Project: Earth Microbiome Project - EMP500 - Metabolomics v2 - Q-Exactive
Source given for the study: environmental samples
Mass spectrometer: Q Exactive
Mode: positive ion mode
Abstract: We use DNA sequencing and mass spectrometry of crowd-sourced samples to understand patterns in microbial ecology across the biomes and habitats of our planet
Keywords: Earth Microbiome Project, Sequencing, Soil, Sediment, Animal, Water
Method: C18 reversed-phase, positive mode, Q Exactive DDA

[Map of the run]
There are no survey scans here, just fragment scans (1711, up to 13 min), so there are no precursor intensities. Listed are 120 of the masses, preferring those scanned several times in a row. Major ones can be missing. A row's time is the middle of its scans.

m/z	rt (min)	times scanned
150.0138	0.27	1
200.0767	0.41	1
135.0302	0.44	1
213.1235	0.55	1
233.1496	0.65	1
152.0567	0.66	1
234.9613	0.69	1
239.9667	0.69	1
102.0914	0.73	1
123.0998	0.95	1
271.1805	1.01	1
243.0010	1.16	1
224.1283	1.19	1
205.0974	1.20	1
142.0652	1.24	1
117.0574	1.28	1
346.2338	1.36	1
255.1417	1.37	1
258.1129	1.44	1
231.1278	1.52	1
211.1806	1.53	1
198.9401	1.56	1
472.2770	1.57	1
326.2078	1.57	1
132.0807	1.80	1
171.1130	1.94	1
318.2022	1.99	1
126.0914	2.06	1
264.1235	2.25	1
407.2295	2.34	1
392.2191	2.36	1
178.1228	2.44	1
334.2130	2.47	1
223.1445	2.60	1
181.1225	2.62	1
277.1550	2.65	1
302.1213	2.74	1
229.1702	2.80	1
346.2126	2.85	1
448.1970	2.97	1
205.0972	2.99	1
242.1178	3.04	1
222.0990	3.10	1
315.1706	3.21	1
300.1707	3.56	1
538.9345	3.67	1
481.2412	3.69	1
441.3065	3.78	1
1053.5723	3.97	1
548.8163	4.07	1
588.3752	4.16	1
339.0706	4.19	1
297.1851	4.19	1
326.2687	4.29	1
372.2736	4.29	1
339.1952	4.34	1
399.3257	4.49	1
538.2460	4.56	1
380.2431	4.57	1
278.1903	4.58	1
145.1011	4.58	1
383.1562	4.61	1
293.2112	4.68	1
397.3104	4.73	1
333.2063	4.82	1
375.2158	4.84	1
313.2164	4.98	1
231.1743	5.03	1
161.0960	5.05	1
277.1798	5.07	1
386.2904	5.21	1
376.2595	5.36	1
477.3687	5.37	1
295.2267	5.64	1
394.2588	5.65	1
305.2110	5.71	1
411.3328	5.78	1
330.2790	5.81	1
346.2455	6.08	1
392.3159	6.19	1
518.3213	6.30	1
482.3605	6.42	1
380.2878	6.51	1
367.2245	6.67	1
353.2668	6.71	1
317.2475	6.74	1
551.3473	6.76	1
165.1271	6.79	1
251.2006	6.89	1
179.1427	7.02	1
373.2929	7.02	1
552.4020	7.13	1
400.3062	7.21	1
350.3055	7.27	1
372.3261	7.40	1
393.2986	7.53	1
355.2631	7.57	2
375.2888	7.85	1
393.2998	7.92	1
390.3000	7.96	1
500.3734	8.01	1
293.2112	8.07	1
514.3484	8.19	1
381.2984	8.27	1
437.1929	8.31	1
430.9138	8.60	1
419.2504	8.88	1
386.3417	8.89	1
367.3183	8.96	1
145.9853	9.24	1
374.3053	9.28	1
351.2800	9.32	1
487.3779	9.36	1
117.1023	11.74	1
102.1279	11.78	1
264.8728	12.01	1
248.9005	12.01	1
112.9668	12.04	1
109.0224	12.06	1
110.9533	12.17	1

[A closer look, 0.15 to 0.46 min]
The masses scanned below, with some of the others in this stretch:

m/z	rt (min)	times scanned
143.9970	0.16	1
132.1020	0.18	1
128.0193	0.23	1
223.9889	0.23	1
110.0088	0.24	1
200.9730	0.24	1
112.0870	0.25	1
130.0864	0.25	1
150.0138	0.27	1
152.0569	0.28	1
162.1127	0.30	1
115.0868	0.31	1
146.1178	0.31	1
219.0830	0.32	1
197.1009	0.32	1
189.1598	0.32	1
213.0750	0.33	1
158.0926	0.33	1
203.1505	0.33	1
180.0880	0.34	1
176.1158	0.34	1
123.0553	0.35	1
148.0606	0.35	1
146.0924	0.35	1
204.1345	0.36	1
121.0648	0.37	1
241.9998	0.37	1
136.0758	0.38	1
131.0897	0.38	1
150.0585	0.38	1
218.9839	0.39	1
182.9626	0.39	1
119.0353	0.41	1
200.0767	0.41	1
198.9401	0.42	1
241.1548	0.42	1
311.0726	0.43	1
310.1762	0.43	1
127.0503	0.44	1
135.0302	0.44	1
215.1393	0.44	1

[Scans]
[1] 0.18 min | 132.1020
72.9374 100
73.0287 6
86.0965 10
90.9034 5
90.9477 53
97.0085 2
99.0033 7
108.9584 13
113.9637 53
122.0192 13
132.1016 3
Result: Ion formula C6H14NO2+; adduct and structure open. Much of the strong signal is not assigned to this ion.

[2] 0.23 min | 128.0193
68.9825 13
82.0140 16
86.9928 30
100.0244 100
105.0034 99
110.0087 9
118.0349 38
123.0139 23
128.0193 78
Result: Reads as magnesium adduct ion (MgC3H6NO3+). Confidence 0.73.

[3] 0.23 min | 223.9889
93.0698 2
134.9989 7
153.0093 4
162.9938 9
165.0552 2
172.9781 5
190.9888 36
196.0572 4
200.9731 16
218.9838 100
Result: Reads as metal adduct ion. Confidence 0.58.

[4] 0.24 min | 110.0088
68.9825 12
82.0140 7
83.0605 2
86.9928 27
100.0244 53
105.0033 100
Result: Reads as magnesium adduct ion (MgC3H4NO2+). Confidence 0.96.

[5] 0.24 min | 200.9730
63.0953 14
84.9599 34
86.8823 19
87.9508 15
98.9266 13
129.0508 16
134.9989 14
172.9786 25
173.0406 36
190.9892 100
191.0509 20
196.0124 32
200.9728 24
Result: Reads as calcium adduct ion (CaC8H3NO3+). A better scan would help confirm this. Confidence 0.91.

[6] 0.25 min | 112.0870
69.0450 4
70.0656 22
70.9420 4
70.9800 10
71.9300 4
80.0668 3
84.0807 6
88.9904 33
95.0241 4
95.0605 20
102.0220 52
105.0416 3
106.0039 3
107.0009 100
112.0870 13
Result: Ion formula C5H10N3+; adduct and structure open. Much of the strong signal is not assigned to this ion.

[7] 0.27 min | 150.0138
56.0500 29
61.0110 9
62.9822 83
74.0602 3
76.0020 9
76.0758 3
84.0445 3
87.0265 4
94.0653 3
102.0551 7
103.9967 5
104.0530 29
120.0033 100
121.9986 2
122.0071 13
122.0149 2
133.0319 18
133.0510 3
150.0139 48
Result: Losses from the precursor: CH2O to 120.0033.

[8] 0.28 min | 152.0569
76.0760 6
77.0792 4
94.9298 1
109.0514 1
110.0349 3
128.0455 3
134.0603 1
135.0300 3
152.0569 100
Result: Ion formula C5H6N5O+; adduct and structure open. A better scan would help confirm this.

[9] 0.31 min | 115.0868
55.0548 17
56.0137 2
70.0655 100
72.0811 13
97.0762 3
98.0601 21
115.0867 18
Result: Ion formula C5H11N2O+; adduct and structure open. Possibly formed in the source. Confidence 1.00.
Peaks: 115.0867: C5H11N2O+ precursor | 98.0601: C5H8NO+ (NH3 lost) | 72.0811: C4H10N+ (HNCO lost) | 70.0655: C4H8N+ (CH3NO lost) | 55.0548: C4H7+ (CH4N2O lost)

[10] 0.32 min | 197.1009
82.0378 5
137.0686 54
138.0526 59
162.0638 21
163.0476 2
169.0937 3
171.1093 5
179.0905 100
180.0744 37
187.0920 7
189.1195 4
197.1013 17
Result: Neutral formula C6H14N4O2 ([M+Na]+); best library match Arginine, SMILES N=C(N)NCCCC(N)C(=O)O. (Carboxylic acids and derivatives).
Peaks: 197.1013: C6H14N4NaO2+ precursor | 180.0744: C6H11N3NaO2+ (NH3 lost) | 179.0905: C6H12N4NaO+ (H2O lost) | 138.0526: C5H9NNaO2+ (CH5N3 lost) | 137.0686: C5H10N2NaO+ (CH4N2O lost)

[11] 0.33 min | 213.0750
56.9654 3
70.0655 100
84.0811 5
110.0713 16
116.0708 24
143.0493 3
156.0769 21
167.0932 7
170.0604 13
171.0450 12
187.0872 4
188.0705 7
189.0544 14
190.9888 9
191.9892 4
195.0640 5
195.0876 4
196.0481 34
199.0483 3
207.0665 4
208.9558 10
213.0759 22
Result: Comes out with scan 10, and together they fit one molecule, C6H14N4O2, as [M+Na]+ there and [M+K]+ here. [M+K]+ of C6H14N4O2; best candidate, uncertain: Arginine, NC(N)=NCCCC(N)C(=O)O. Confidence 0.56.
Peaks: 213.0759: C6H14KN4O2+ precursor | 196.0481: C6H11KN3O2+ (NH3 lost) | 195.0640: C6H12KN4O+ (H2O lost) | 156.0769: C6H10N3O2+ | 116.0708: C5H10NO2+ (CH4KN3 lost) | 110.0713: C5H8N3+ | 84.0811: C5H10N+ | 70.0655: C4H8N+
Structure candidates for C6H14N4O2 [M+K]+, most likely first: Arginine, NC(N)=NCCCC(N)C(=O)O, p=0.56 | none of these, p=0.44

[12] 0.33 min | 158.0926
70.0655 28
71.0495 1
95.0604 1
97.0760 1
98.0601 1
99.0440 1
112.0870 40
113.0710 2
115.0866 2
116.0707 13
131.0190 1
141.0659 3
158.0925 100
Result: Ion formula C6H12N3O2+; adduct and structure open. Possibly formed in the source. Confidence 1.00.
Peaks: 158.0925: C6H12N3O2+ precursor | 141.0659: C6H9N2O2+ (NH3 lost) | 116.0707: C5H10NO2+ (CH2N2 lost) | 115.0866: C5H11N2O+ (HNCO lost) | 113.0710: C5H9N2O+ (CH3NO lost) | 112.0870: C5H10N3+ (CH2O2 lost) | 70.0655: C4H8N+ (C2H4N2O2 lost)

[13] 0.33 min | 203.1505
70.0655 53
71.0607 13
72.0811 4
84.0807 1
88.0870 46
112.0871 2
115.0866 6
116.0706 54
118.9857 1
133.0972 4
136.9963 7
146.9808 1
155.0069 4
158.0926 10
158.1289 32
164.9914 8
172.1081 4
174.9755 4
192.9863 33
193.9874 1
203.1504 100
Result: [M+H]+ of C8H18N4O2; best candidate, uncertain: Symmetric dimethylarginine, CN=C(NC)NCCCC(N)C(=O)O. Confidence 0.52.
Peaks: 203.1504: C8H19N4O2+ precursor | 172.1081: C7H14N3O2+ (CH5N lost) | 158.1289: C7H16N3O+ (CH3NO lost) | 158.0926: C6H12N3O2+ (C2H7N lost) | 133.0972: C5H13N2O2+ (C3H6N2 lost) | 116.0706: C5H10NO2+ (C3H9N3 lost) | 115.0866: C5H11N2O+ (C3H8N2O lost) | 88.0870: C3H10N3+ | 72.0811: C4H10N+ | 71.0607: C3H7N2+ | 70.0655: C4H8N+
Structure candidates for C8H18N4O2 [M+H]+, most likely first: Symmetric dimethylarginine, CN=C(NC)NCCCC(N)C(=O)O, p=0.52 | N,N-dimethylarginine, [H]N=C(NCCCC(N)C(=O)O)N(C)C, p=0.12 | none of these, p=0.36

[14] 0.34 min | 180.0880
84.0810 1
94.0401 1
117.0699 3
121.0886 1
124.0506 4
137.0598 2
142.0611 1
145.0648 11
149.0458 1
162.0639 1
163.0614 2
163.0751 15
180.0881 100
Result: Ion formula C7H10N5O+; adduct and structure open. A better scan would help confirm this.

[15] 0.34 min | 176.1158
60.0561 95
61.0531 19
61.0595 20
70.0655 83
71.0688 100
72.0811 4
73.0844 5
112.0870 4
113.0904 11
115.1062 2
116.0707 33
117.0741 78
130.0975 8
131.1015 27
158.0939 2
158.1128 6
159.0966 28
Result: Fragments with one fitting formula: 130.0975 C5H12N3O+, 116.0707 C5H10NO2+, 70.0655 C4H8N+. Often a marker: 70.0655 (proline immonium); isomers are possible.

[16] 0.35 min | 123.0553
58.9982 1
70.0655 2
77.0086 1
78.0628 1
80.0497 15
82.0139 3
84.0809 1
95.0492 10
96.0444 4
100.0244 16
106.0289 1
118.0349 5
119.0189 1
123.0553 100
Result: Likely Nicotinamide, NC(=O)c1cccnc1 (C6H6N2O, [M+H]+).

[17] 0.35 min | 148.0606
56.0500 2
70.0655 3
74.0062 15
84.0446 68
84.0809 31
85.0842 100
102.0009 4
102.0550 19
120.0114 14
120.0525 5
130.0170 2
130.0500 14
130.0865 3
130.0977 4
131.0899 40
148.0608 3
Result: Ion formula C5H10NO4+; adduct and structure open. Much of the strong signal is not assigned to this ion.

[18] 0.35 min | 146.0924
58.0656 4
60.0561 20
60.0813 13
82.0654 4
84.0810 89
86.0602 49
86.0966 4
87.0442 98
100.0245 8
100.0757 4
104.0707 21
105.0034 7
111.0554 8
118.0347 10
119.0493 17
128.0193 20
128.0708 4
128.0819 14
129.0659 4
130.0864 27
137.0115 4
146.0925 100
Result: Ion C5H12N3O2+, likely [M+H]+ of C5H11N3O2; structure open. Confidence 0.97.
Peaks: 146.0925: C5H12N3O2+ precursor | 129.0659: C5H9N2O2+ (NH3 lost) | 128.0819: C5H10N3O+ (H2O lost) | 111.0554: C5H7N2O+ (H2O + NH3 lost) | 104.0707: C4H10NO2+ (CH2N2 lost) | 87.0442: C4H7O2+ (CH5N3 lost) | 86.0602: C4H8NO+ (CH4N2O lost) | 60.0813: C3H10N+ (C2H2N2O2 lost) | 58.0656: C3H8N+ (C2H4N2O2 lost)
Structure candidates for C5H11N3O2 [M+H]+, most likely first: 4-guanidinobutanoic acid, NC(N)=NCCCC(=O)O, p=0.28 | 4-(hydrazinylmethylideneamino)butanoic acid, NN=CNCCCC(=O)O, p=0.17 | none of these, p=0.55

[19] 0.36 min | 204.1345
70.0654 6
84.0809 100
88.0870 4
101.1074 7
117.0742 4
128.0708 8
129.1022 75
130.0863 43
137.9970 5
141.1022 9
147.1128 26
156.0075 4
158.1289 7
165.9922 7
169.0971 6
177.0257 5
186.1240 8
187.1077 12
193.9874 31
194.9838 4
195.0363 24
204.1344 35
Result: Likely GK dipeptide, NCCCCC(NC(=O)CN)C(=O)O or a close isomer (C8H17N3O3, [M+H]+). Confidence 0.72. Likely class: Carboxylic acids and derivatives.
Peaks: 204.1344: C8H18N3O3+ precursor | 187.1077: C8H15N2O3+ (NH3 lost) | 186.1240: C8H16N3O2+ (H2O lost) | 169.0971: C8H13N2O2+ (H2O + NH3 lost) | 158.1289: C7H16N3O+ (CH2O2 lost) | 147.1128: C6H15N2O2+ (C2H3NO lost) | 141.1022: C7H13N2O+ (CH5NO2 lost) | 130.0863: C6H12NO2+ (C2H6N2O lost) | 129.1022: C6H13N2O+ (C2H5NO2 lost) | 128.0708: C6H10NO2+ (C2H8N2O lost) | 101.1074: C5H13N2+ | 88.0870: C3H10N3+ | 84.0809: C5H10N+ | 70.0654: C4H8N+

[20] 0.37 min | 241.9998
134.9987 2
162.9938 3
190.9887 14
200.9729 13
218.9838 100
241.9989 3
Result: Reads as inorganic or metal-containing ion. Confidence 0.80.

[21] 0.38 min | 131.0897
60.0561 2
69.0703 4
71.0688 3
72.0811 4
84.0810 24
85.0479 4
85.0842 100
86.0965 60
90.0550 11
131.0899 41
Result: Ion formula C6H12NO2+; adduct and structure open. The selected precursor is its M+1 isotope peak.

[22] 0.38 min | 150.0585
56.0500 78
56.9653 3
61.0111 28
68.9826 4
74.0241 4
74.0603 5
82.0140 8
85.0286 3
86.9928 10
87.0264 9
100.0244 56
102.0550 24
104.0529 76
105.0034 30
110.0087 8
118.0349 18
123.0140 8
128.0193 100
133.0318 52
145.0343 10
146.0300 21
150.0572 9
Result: Ion formula C5H12NO2S+; adduct and structure open. Confidence 1.00. Likely class: Carboxylic acids and derivatives.
Peaks: 150.0572: C5H12NO2S+ precursor | 133.0318: C5H9O2S+ (NH3 lost) | 104.0529: C4H10NS+ (CH2O2 lost) | 102.0550: C4H8NO2+ (CH4S lost) | 87.0264: C4H7S+ (CH5NO2 lost) | 74.0603: C3H8NO+ (C2H4OS lost) | 74.0241: C2H4NO2+ (C3H8S lost) | 61.0111: C2H5S+ (C3H7NO2 lost) | 56.0500: C3H6N+ (C2H6O2S lost)

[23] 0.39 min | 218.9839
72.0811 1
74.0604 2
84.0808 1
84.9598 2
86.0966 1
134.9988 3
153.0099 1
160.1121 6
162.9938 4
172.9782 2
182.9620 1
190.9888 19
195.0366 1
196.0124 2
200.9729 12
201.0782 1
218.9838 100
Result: Reads as inorganic or metal-containing ion. A better scan would help confirm this. Confidence 0.78.

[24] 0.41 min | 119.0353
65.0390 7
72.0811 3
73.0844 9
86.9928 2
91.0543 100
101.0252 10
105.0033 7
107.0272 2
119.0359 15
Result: Tentative composition C5H3N4+. This ion alone may not settle the call. Much of the strong signal is not assigned to this ion.

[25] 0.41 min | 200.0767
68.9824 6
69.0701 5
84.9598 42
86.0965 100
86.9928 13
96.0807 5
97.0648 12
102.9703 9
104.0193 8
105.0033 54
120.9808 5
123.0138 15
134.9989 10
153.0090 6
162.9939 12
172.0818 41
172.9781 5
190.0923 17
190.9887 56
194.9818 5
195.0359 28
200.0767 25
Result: Losses from the precursor: CO to 172.0818.

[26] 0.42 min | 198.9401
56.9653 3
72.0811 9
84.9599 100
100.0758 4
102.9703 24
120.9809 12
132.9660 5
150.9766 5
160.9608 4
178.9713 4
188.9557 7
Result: Reads as inorganic or metal-containing ion. Confidence 0.80.

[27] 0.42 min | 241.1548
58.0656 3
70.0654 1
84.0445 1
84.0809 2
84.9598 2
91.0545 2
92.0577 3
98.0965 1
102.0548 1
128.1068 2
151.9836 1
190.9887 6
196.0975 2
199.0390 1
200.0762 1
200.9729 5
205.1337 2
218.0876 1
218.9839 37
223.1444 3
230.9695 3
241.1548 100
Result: Ion formula C12H21N2O3+; adduct and structure open. A better scan would help confirm this.

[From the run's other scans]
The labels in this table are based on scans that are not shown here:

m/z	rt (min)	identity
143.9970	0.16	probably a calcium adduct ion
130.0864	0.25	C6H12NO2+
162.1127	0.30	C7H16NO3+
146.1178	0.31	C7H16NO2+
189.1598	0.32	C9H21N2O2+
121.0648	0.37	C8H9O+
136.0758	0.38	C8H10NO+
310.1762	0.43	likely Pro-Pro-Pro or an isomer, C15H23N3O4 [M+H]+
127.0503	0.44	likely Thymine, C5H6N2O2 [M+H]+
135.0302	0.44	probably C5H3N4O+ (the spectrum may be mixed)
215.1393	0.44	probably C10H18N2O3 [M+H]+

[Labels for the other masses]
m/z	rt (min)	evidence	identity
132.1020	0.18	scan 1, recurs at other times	probably C6H14NO2+ (the spectrum may be mixed) (perhaps background, or a peak's tail)
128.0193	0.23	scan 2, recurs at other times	probably a magnesium adduct ion (perhaps background, or a peak's tail)
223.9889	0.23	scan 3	probably a metal adduct ion
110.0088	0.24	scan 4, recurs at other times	probably a magnesium adduct ion (perhaps background, or a peak's tail)
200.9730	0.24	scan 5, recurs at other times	probably a calcium adduct ion (perhaps background, or a peak's tail)
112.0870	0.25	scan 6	probably C5H10N3+ (the spectrum may be mixed)
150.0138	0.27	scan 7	not assigned
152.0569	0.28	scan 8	probably C5H6N5O+
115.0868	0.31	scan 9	C5H11N2O+
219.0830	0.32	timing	probably [M+2Na-H]+ of the molecule that gives 197.1009 (putatively Arginine)
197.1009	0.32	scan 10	putatively Arginine, C6H14N4O2 [M+Na]+
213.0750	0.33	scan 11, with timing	probably [M+K]+ of the molecule that gives 197.1009 (putatively Arginine)
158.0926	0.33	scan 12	C6H12N3O2+
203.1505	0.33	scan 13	tentatively Symmetric dimethylarginine, C8H18N4O2 [M+H]+
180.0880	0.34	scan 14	probably C7H10N5O+
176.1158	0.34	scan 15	not assigned
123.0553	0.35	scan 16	likely Nicotinamide, C6H6N2O [M+H]+
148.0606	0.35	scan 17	probably C5H10NO4+ (the spectrum may be mixed)
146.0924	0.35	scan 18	probably C5H11N3O2 [M+H]+
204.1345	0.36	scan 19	likely GK dipeptide or an isomer, C8H17N3O3 [M+H]+
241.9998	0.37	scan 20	probably an inorganic or metal-containing ion
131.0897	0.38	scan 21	perhaps an isotope peak of C6H12NO2+
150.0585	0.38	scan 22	C5H12NO2S+
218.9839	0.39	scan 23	probably an inorganic or metal-containing ion
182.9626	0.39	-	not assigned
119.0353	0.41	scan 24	tentatively C5H3N4+ (the spectrum may be mixed)
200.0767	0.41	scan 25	not assigned
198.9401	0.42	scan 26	probably an inorganic or metal-containing ion
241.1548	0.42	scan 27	probably C12H21N2O3+
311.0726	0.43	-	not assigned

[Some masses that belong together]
- At 0.32 min, 3 masses probably come from one molecule, putatively Arginine (C6H14N4O2): 197.1009 [M+Na]+, 213.0750 [M+K]+ and 219.0830 [M+2Na-H]+.